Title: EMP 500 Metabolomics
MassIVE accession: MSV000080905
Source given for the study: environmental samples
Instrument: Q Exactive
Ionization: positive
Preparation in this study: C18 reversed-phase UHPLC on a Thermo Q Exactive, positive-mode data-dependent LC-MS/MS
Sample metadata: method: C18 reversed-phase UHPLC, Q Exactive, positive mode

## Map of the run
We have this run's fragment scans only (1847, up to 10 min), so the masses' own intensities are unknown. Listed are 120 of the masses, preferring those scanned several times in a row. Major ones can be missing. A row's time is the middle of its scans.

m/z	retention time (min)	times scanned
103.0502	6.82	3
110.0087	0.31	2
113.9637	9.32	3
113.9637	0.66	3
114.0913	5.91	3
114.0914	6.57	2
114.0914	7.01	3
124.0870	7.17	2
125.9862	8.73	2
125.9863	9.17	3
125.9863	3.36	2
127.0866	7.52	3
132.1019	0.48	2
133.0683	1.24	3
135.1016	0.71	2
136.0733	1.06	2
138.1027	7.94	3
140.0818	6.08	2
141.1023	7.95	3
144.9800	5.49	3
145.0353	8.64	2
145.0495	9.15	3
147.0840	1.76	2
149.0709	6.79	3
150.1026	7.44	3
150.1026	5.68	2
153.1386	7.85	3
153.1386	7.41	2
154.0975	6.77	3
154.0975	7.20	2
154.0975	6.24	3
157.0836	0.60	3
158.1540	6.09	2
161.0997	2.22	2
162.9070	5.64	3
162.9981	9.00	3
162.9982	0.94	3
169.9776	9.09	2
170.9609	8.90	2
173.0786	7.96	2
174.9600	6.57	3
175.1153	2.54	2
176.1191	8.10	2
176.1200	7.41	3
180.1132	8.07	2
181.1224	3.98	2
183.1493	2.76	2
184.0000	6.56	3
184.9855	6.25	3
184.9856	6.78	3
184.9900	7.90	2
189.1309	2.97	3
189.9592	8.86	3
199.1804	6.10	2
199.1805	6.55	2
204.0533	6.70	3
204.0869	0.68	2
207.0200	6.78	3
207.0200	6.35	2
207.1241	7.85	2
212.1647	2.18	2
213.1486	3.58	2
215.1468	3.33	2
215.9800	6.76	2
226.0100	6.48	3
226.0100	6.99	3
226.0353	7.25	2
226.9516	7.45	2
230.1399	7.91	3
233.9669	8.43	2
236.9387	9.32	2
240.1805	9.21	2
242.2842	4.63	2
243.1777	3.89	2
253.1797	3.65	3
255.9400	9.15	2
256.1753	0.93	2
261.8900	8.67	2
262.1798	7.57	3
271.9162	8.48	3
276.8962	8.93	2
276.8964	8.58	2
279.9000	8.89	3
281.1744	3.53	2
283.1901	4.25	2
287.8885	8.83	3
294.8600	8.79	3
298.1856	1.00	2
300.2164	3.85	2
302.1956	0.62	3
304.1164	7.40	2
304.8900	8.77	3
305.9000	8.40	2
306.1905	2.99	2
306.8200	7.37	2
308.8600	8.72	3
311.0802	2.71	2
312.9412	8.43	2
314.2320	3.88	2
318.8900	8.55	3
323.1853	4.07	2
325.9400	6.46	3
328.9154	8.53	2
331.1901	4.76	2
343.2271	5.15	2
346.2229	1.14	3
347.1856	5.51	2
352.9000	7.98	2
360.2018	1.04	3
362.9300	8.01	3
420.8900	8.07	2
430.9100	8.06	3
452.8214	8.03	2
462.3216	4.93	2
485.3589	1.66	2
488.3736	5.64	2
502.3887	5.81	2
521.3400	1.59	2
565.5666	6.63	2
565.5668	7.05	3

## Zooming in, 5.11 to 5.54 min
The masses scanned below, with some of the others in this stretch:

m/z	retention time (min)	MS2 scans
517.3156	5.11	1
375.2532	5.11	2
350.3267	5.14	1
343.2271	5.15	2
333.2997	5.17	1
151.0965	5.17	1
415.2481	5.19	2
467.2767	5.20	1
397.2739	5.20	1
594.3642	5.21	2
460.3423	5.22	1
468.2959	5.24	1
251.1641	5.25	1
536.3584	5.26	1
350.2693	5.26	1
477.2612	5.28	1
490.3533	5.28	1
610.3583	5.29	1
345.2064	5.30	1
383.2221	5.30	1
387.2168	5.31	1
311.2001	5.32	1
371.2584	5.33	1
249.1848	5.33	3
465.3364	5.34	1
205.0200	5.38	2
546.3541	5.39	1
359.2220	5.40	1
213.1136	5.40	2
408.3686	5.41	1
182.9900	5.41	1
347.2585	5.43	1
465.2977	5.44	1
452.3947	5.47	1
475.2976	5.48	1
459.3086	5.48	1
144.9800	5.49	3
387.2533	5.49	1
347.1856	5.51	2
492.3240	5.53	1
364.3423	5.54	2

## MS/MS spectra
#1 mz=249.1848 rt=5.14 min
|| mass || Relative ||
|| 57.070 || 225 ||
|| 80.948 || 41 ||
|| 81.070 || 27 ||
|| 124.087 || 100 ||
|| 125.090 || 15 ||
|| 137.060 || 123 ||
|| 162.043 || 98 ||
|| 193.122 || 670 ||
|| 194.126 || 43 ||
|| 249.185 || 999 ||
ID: Likely 3',5'-Bis(tert-butyl)-4'-hydroxyacetophenone, CC(=O)c1cc(C(C)(C)C)c(O)c(C(C)(C)C)c1 (C16H24O2, [M+H]+).
Fragment ions: 57.070 C4H9+ (piece *C(C)(C)C); 81.070 C6H9+; 137.060 C8H9O2+; 193.122 C12H17O2+ (piece *c1cc(C(C)=O)cc(C(C)(C)C)c1O); 249.185 precursor
Ranked candidates for C16H24O2 [M+H]+: 3',5'-Bis(tert-butyl)-4'-hydroxyacetophenone, CC(=O)c1cc(C(C)(C)C)c(O)c(C(C)(C)C)c1 (70%); methyl 3,5-ditert-butylbenzoate, COC(=O)c1cc(C(C)(C)C)cc(C(C)(C)C)c1 (6%); 3,5-ditert-butyl-2-methoxybenzaldehyde, COc1c(C=O)cc(C(C)(C)C)cc1C(C)(C)C (4%); something else (20%)

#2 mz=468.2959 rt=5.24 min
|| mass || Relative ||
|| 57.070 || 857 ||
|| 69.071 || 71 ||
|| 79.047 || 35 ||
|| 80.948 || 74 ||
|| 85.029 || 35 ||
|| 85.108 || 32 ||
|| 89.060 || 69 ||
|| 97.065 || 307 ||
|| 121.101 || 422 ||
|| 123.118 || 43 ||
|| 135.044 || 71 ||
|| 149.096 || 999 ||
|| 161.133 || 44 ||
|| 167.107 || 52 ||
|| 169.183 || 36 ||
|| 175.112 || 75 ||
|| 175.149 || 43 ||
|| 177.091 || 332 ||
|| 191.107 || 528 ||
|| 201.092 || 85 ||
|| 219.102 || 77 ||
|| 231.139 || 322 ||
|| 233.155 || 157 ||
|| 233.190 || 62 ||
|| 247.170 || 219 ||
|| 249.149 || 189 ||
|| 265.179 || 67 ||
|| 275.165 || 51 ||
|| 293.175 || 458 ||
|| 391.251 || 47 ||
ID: C25H42NO7+; most likely C25H38O7 as [M+NH4]+. No structure assigned.
Fragment ions: 57.070 C4H9+; 69.071 C5H9+; 97.065 C6H9O+; 121.101 C9H13+; 123.118 C9H15+; 135.044 C8H7O2+; 149.096 C10H13O+; 161.133 C12H17+; 167.107 C10H15O2+; 175.112 C12H15O+; 175.149 C13H19+; 177.091 C11H13O2+; 191.107 C12H15O2+; 201.092 C13H13O2+; 219.102 C13H15O3+; 231.139 C15H19O2+; 233.155 C15H21O2+; 233.190 C16H25O+; 247.170 C16H23O2+; 249.149 C15H21O3+; 275.165 C17H23O3+; 293.175 C17H25O4+

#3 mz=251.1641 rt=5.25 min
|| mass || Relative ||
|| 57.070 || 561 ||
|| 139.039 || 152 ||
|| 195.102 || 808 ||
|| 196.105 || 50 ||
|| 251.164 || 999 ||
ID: Tentatively 3,5-Di-Tert-Butyl-4-Hydroxybenzoic Acid, CC(C)(C)c1cc(C(=O)O)cc(C(C)(C)C)c1O (C15H22O3, [M+H]+). Likely class: Benzene and substituted derivatives.
Fragment ions: 57.070 C4H9+; 139.039 C7H7O3+; 195.102 C11H15O3+; 251.164 precursor
Ranked candidates for C15H22O3 [M+H]+: 3,5-Di-Tert-Butyl-4-Hydroxybenzoic Acid, CC(C)(C)c1cc(C(=O)O)cc(C(C)(C)C)c1O (54%); something else (46%)

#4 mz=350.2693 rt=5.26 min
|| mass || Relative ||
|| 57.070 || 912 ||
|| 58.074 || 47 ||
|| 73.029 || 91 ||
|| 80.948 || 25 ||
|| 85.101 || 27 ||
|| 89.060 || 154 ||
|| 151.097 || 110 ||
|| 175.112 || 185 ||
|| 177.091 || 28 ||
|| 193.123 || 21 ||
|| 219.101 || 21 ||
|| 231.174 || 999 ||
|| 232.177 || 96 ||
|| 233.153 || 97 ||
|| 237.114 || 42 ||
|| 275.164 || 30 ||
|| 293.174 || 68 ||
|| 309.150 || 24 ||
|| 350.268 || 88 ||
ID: C21H36NO3+; most likely C21H32O3 as [M+NH4]+. No structure assigned.
Fragment ions: 57.070 C4H9+; 73.029 C3H5O2+; 175.112 C12H15O+; 231.174 C16H23O+; 233.153 C15H21O2+; 350.268 precursor

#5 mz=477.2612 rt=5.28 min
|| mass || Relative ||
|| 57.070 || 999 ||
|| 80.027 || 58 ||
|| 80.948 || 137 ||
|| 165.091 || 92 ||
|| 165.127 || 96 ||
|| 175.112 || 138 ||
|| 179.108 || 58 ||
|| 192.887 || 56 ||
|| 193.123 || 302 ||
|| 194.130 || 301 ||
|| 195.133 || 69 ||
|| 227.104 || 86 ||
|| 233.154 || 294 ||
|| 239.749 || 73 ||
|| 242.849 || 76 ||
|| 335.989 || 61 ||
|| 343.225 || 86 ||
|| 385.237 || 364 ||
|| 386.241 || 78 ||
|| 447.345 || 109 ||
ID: Best ion formula, uncertain: C28H38NaO5+. This ion alone may not settle the call.
Fragment ions: 57.070 C4H9+; 165.091 C10H13O2+; 165.127 C11H17O+; 175.112 C12H15O+; 179.108 C11H15O2+; 193.123 C12H17O2+; 194.130 C12H18O2+•; 227.104 C13H16NaO2+; 233.154 C15H21O2+; 343.225 C20H32NaO3+

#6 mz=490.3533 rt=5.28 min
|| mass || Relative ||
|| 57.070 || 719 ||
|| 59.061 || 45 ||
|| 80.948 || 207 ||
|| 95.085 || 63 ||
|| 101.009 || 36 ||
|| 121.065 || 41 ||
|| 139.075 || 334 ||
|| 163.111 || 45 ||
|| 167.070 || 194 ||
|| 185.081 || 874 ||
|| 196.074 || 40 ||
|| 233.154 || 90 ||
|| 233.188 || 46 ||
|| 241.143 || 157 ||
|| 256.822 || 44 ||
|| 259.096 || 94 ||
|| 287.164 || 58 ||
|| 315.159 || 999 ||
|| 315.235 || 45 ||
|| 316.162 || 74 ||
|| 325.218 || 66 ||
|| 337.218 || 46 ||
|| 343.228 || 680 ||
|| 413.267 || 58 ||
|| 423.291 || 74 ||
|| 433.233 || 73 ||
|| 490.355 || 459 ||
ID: Best ion formula, uncertain: C29H48NO5+.
Fragment ions: 57.070 C4H9+; 95.085 C7H11+; 121.065 C8H9O+; 139.075 C8H11O2+; 163.111 C11H15O+; 167.070 C9H11O3+; 185.081 C9H13O4+; 233.154 C15H21O2+; 241.143 C13H21O4+; 259.096 C15H15O4+; 287.164 C18H23O3+; 343.228 C22H31O3+; 423.291 C28H39O3+; 490.355 precursor

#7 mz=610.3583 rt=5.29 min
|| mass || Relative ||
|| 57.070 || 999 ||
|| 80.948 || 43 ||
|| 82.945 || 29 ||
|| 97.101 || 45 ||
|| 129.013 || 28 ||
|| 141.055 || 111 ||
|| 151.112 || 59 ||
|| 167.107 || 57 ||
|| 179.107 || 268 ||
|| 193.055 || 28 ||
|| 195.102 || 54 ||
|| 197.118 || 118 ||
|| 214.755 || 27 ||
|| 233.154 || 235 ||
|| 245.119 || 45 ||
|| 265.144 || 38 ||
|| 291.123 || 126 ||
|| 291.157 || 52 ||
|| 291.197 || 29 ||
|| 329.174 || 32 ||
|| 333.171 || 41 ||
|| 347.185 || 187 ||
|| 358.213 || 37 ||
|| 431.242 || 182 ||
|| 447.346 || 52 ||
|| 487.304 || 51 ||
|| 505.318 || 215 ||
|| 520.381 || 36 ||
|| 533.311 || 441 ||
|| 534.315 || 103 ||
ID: C32H52NO10+; most likely C32H48O10 as [M+NH4]+. No structure assigned. A better scan would help confirm this.
Fragment ions: 57.070 C4H9+; 97.101 C7H13+; 141.055 C7H9O3+; 151.112 C10H15O+; 167.107 C10H15O2+; 179.107 C11H15O2+; 195.102 C11H15O3+; 197.118 C11H17O3+; 233.154 C15H21O2+; 291.123 C16H19O5+; 333.171 C19H25O5+; 347.185 C20H27O5+; 431.242 C25H35O6+; 447.346 C28H47O4+; 487.304 C29H43O6+; 505.318 C29H45O7+; 533.311 C30H45O8+

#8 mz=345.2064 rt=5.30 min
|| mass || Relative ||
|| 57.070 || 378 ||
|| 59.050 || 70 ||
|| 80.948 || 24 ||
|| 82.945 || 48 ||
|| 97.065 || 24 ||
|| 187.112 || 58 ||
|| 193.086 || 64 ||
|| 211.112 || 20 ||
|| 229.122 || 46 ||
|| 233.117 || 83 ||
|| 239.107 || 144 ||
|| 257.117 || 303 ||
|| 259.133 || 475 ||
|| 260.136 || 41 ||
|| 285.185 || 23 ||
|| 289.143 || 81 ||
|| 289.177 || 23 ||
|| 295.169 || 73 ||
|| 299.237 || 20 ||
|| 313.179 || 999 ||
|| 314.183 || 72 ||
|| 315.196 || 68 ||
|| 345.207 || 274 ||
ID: Composition C21H29O4+; not identified further.
Fragment ions: 57.070 C4H9+; 59.050 C3H7O+; 187.112 C13H15O+; 193.086 C11H13O3+; 229.122 C15H17O2+; 233.117 C14H17O3+; 257.117 C16H17O3+; 259.133 C16H19O3+; 289.143 C17H21O4+; 295.169 C20H23O2+; 313.179 C20H25O3+; 315.196 C20H27O3+; 345.207 precursor

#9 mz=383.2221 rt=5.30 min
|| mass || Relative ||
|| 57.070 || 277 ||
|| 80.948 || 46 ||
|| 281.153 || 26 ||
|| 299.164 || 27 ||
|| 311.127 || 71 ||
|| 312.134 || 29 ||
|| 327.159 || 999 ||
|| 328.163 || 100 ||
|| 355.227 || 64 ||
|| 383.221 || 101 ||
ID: Best ion formula, uncertain: C24H31O4+.
Fragment ions: 57.070 C4H9+; 311.127 C19H19O4+; 327.159 C20H23O4+; 355.227 C23H31O3+; 383.221 precursor

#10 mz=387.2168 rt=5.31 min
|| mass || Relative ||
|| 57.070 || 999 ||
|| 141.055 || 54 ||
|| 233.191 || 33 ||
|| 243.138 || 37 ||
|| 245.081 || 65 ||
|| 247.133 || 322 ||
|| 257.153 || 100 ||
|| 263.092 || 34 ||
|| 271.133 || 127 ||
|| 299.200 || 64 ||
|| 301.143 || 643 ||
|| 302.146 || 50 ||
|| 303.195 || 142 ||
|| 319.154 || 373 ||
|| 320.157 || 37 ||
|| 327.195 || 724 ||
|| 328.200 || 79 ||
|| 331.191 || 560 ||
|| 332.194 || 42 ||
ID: C23H31O5+; most likely C23H30O5 as [M+H]+. No structure assigned.
Fragment ions: 57.070 C4H9+; 141.055 C7H9O3+; 245.081 C14H13O4+; 247.133 C15H19O3+; 257.153 C17H21O2+; 271.133 C17H19O3+; 299.200 C20H27O2+; 301.143 C18H21O4+; 303.195 C19H27O3+; 319.154 C18H23O5+; 327.195 C21H27O3+; 331.191 C20H27O4+

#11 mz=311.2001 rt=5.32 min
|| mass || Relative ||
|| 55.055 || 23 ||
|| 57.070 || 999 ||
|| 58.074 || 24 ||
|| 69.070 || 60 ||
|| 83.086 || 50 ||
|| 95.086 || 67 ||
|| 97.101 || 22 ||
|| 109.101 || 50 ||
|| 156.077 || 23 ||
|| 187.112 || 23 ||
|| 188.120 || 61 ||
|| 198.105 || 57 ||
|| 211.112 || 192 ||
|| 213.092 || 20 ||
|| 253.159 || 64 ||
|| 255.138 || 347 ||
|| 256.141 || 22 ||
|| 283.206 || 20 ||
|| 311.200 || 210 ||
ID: C21H27O2+; most likely C21H26O2 as [M+H]+. No structure assigned.
Fragment ions: 57.070 C4H9+; 69.070 C5H9+; 83.086 C6H11+; 95.086 C7H11+; 109.101 C8H13+; 211.112 C15H15O+; 253.159 C18H21O+; 255.138 C17H19O2+; 311.200 precursor

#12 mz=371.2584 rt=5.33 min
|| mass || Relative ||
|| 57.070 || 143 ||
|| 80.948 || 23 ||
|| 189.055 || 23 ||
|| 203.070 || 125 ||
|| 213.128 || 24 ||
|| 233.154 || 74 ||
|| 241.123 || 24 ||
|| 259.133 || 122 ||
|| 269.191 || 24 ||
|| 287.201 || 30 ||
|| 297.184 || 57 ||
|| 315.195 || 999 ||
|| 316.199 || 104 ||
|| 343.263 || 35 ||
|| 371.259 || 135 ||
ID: Composition C24H35O3+; not identified further.
Fragment ions: 57.070 C4H9+; 203.070 C12H11O3+; 233.154 C15H21O2+; 259.133 C16H19O3+; 297.184 C20H25O2+; 315.195 C20H27O3+; 371.259 precursor

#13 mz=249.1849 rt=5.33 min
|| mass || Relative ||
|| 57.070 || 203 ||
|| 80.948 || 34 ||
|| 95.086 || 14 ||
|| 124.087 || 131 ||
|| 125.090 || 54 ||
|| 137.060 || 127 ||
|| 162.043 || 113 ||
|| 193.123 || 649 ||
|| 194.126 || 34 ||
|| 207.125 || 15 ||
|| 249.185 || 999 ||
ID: Likely 3',5'-Bis(tert-butyl)-4'-hydroxyacetophenone, CC(=O)c1cc(C(C)(C)C)c(O)c(C(C)(C)C)c1 (C16H24O2, [M+H]+).
Fragment ions: 57.070 C4H9+ (piece *C(C)(C)C); 137.060 C8H9O2+; 193.123 C12H17O2+ (piece *c1cc(C(C)=O)cc(C(C)(C)C)c1O); 249.185 precursor
Ranked candidates for C16H24O2 [M+H]+: 3',5'-Bis(tert-butyl)-4'-hydroxyacetophenone, CC(=O)c1cc(C(C)(C)C)c(O)c(C(C)(C)C)c1 (71%); methyl 3,5-ditert-butylbenzoate, COC(=O)c1cc(C(C)(C)C)cc(C(C)(C)C)c1 (6%); 3,5-ditert-butyl-2-methoxybenzaldehyde, COc1c(C=O)cc(C(C)(C)C)cc1C(C)(C)C (4%); something else (19%)

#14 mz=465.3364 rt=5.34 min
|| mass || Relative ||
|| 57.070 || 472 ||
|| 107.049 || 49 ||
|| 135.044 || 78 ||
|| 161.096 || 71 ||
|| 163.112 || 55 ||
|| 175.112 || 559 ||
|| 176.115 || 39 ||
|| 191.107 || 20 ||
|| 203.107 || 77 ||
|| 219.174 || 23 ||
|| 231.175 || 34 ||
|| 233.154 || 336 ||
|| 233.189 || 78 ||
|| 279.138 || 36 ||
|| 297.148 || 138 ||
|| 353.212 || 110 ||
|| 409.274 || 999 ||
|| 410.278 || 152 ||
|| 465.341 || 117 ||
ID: C31H45O3+; most likely C31H44O3 as [M+H]+. No structure assigned.
Fragment ions: 57.070 C4H9+; 107.049 C7H7O+; 135.044 C8H7O2+; 161.096 C11H13O+; 163.112 C11H15O+; 175.112 C12H15O+; 203.107 C13H15O2+; 233.154 C15H21O2+; 297.148 C19H21O3+; 353.212 C23H29O3+; 409.274 C27H37O3+; 465.341 precursor

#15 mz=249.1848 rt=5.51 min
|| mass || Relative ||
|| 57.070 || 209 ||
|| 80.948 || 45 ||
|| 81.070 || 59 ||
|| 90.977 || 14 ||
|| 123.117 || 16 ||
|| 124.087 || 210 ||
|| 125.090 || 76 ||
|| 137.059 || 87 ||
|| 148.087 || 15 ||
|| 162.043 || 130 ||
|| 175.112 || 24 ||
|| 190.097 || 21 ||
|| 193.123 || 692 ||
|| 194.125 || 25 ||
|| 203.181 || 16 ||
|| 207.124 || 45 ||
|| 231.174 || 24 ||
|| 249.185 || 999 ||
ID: [M+H]+ of C16H24O2; a weak lead is 3',5'-Bis(tert-butyl)-4'-hydroxyacetophenone, CC(=O)c1cc(C(C)(C)C)c(O)c(C(C)(C)C)c1 or something close to it.
Fragment ions: 57.070 C4H9+; 81.070 C6H9+; 137.059 C8H9O2+; 193.123 C12H17O2+; 249.185 precursor
Ranked candidates for C16H24O2 [M+H]+: 3',5'-Bis(tert-butyl)-4'-hydroxyacetophenone, CC(=O)c1cc(C(C)(C)C)c(O)c(C(C)(C)C)c1 (35%); methyl 3,5-ditert-butylbenzoate, COC(=O)c1cc(C(C)(C)C)cc(C(C)(C)C)c1 (6%); 3,5-ditert-butyl-2-methoxybenzaldehyde, COc1c(C=O)cc(C(C)(C)C)cc1C(C)(C)C (4%); something else (55%)

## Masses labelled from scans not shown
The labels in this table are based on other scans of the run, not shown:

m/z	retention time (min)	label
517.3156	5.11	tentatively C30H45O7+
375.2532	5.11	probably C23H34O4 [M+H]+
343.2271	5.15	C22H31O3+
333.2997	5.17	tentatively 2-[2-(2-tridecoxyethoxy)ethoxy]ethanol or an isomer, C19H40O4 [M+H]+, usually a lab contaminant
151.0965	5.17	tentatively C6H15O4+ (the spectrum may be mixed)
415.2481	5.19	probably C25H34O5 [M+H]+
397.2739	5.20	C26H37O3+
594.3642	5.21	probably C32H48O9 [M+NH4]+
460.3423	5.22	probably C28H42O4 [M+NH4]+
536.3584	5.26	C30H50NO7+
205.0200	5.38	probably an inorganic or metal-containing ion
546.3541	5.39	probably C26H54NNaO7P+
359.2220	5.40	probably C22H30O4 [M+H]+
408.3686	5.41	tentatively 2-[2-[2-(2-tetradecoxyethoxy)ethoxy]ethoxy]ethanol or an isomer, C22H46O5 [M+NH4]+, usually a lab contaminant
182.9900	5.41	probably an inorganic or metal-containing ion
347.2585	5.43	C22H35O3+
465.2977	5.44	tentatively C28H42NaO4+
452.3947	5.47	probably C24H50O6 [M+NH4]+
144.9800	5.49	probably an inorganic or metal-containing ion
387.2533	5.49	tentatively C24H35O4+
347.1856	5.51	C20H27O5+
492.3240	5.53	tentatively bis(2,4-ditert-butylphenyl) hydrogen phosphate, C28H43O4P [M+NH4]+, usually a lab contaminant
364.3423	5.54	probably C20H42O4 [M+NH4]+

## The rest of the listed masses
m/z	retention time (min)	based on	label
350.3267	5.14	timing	probably [M+NH4]+ of the molecule that gives 333.2997 (tentatively 2-[2-(2-tridecoxyethoxy)ethoxy]ethanol or an isomer), usually a lab contaminant
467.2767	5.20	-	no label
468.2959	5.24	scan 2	probably C25H38O7 [M+NH4]+
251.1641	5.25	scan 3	tentatively 3,5-Di-Tert-Butyl-4-Hydroxybenzoic Acid, C15H22O3 [M+H]+, usually a lab contaminant
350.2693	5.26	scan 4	probably C21H32O3 [M+NH4]+
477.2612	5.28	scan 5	tentatively C28H38NaO5+
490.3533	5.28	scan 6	tentatively C29H48NO5+
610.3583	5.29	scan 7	probably C32H48O10 [M+NH4]+
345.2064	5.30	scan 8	C21H29O4+
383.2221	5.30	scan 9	tentatively C24H31O4+
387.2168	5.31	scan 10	probably C23H30O5 [M+H]+
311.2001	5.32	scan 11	probably C21H26O2 [M+H]+
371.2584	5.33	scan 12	C24H35O3+
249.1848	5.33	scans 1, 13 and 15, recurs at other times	likely 3',5'-Bis(tert-butyl)-4'-hydroxyacetophenone, C16H24O2 [M+H]+, usually a lab contaminant (perhaps background, or a peak's tail)
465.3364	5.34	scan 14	probably C31H44O3 [M+H]+
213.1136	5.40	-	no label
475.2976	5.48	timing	probably [M+H]+ of the molecule that gives 492.3240 (C28H43O4P), usually a lab contaminant
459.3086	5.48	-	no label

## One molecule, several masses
- At 5.17 min, 2 masses probably come from one molecule, tentatively 2-[2-(2-tridecoxyethoxy)ethoxy]ethanol or an isomer (C19H40O4), usually a lab contaminant: 333.2997 [M+H]+ and 350.3267 [M+NH4]+.
- At 5.53 min, 2 masses probably come from one molecule, tentatively bis(2,4-ditert-butylphenyl) hydrogen phosphate (C28H43O4P), usually a lab contaminant: 492.3240 [M+NH4]+ and 475.2976 [M+H]+.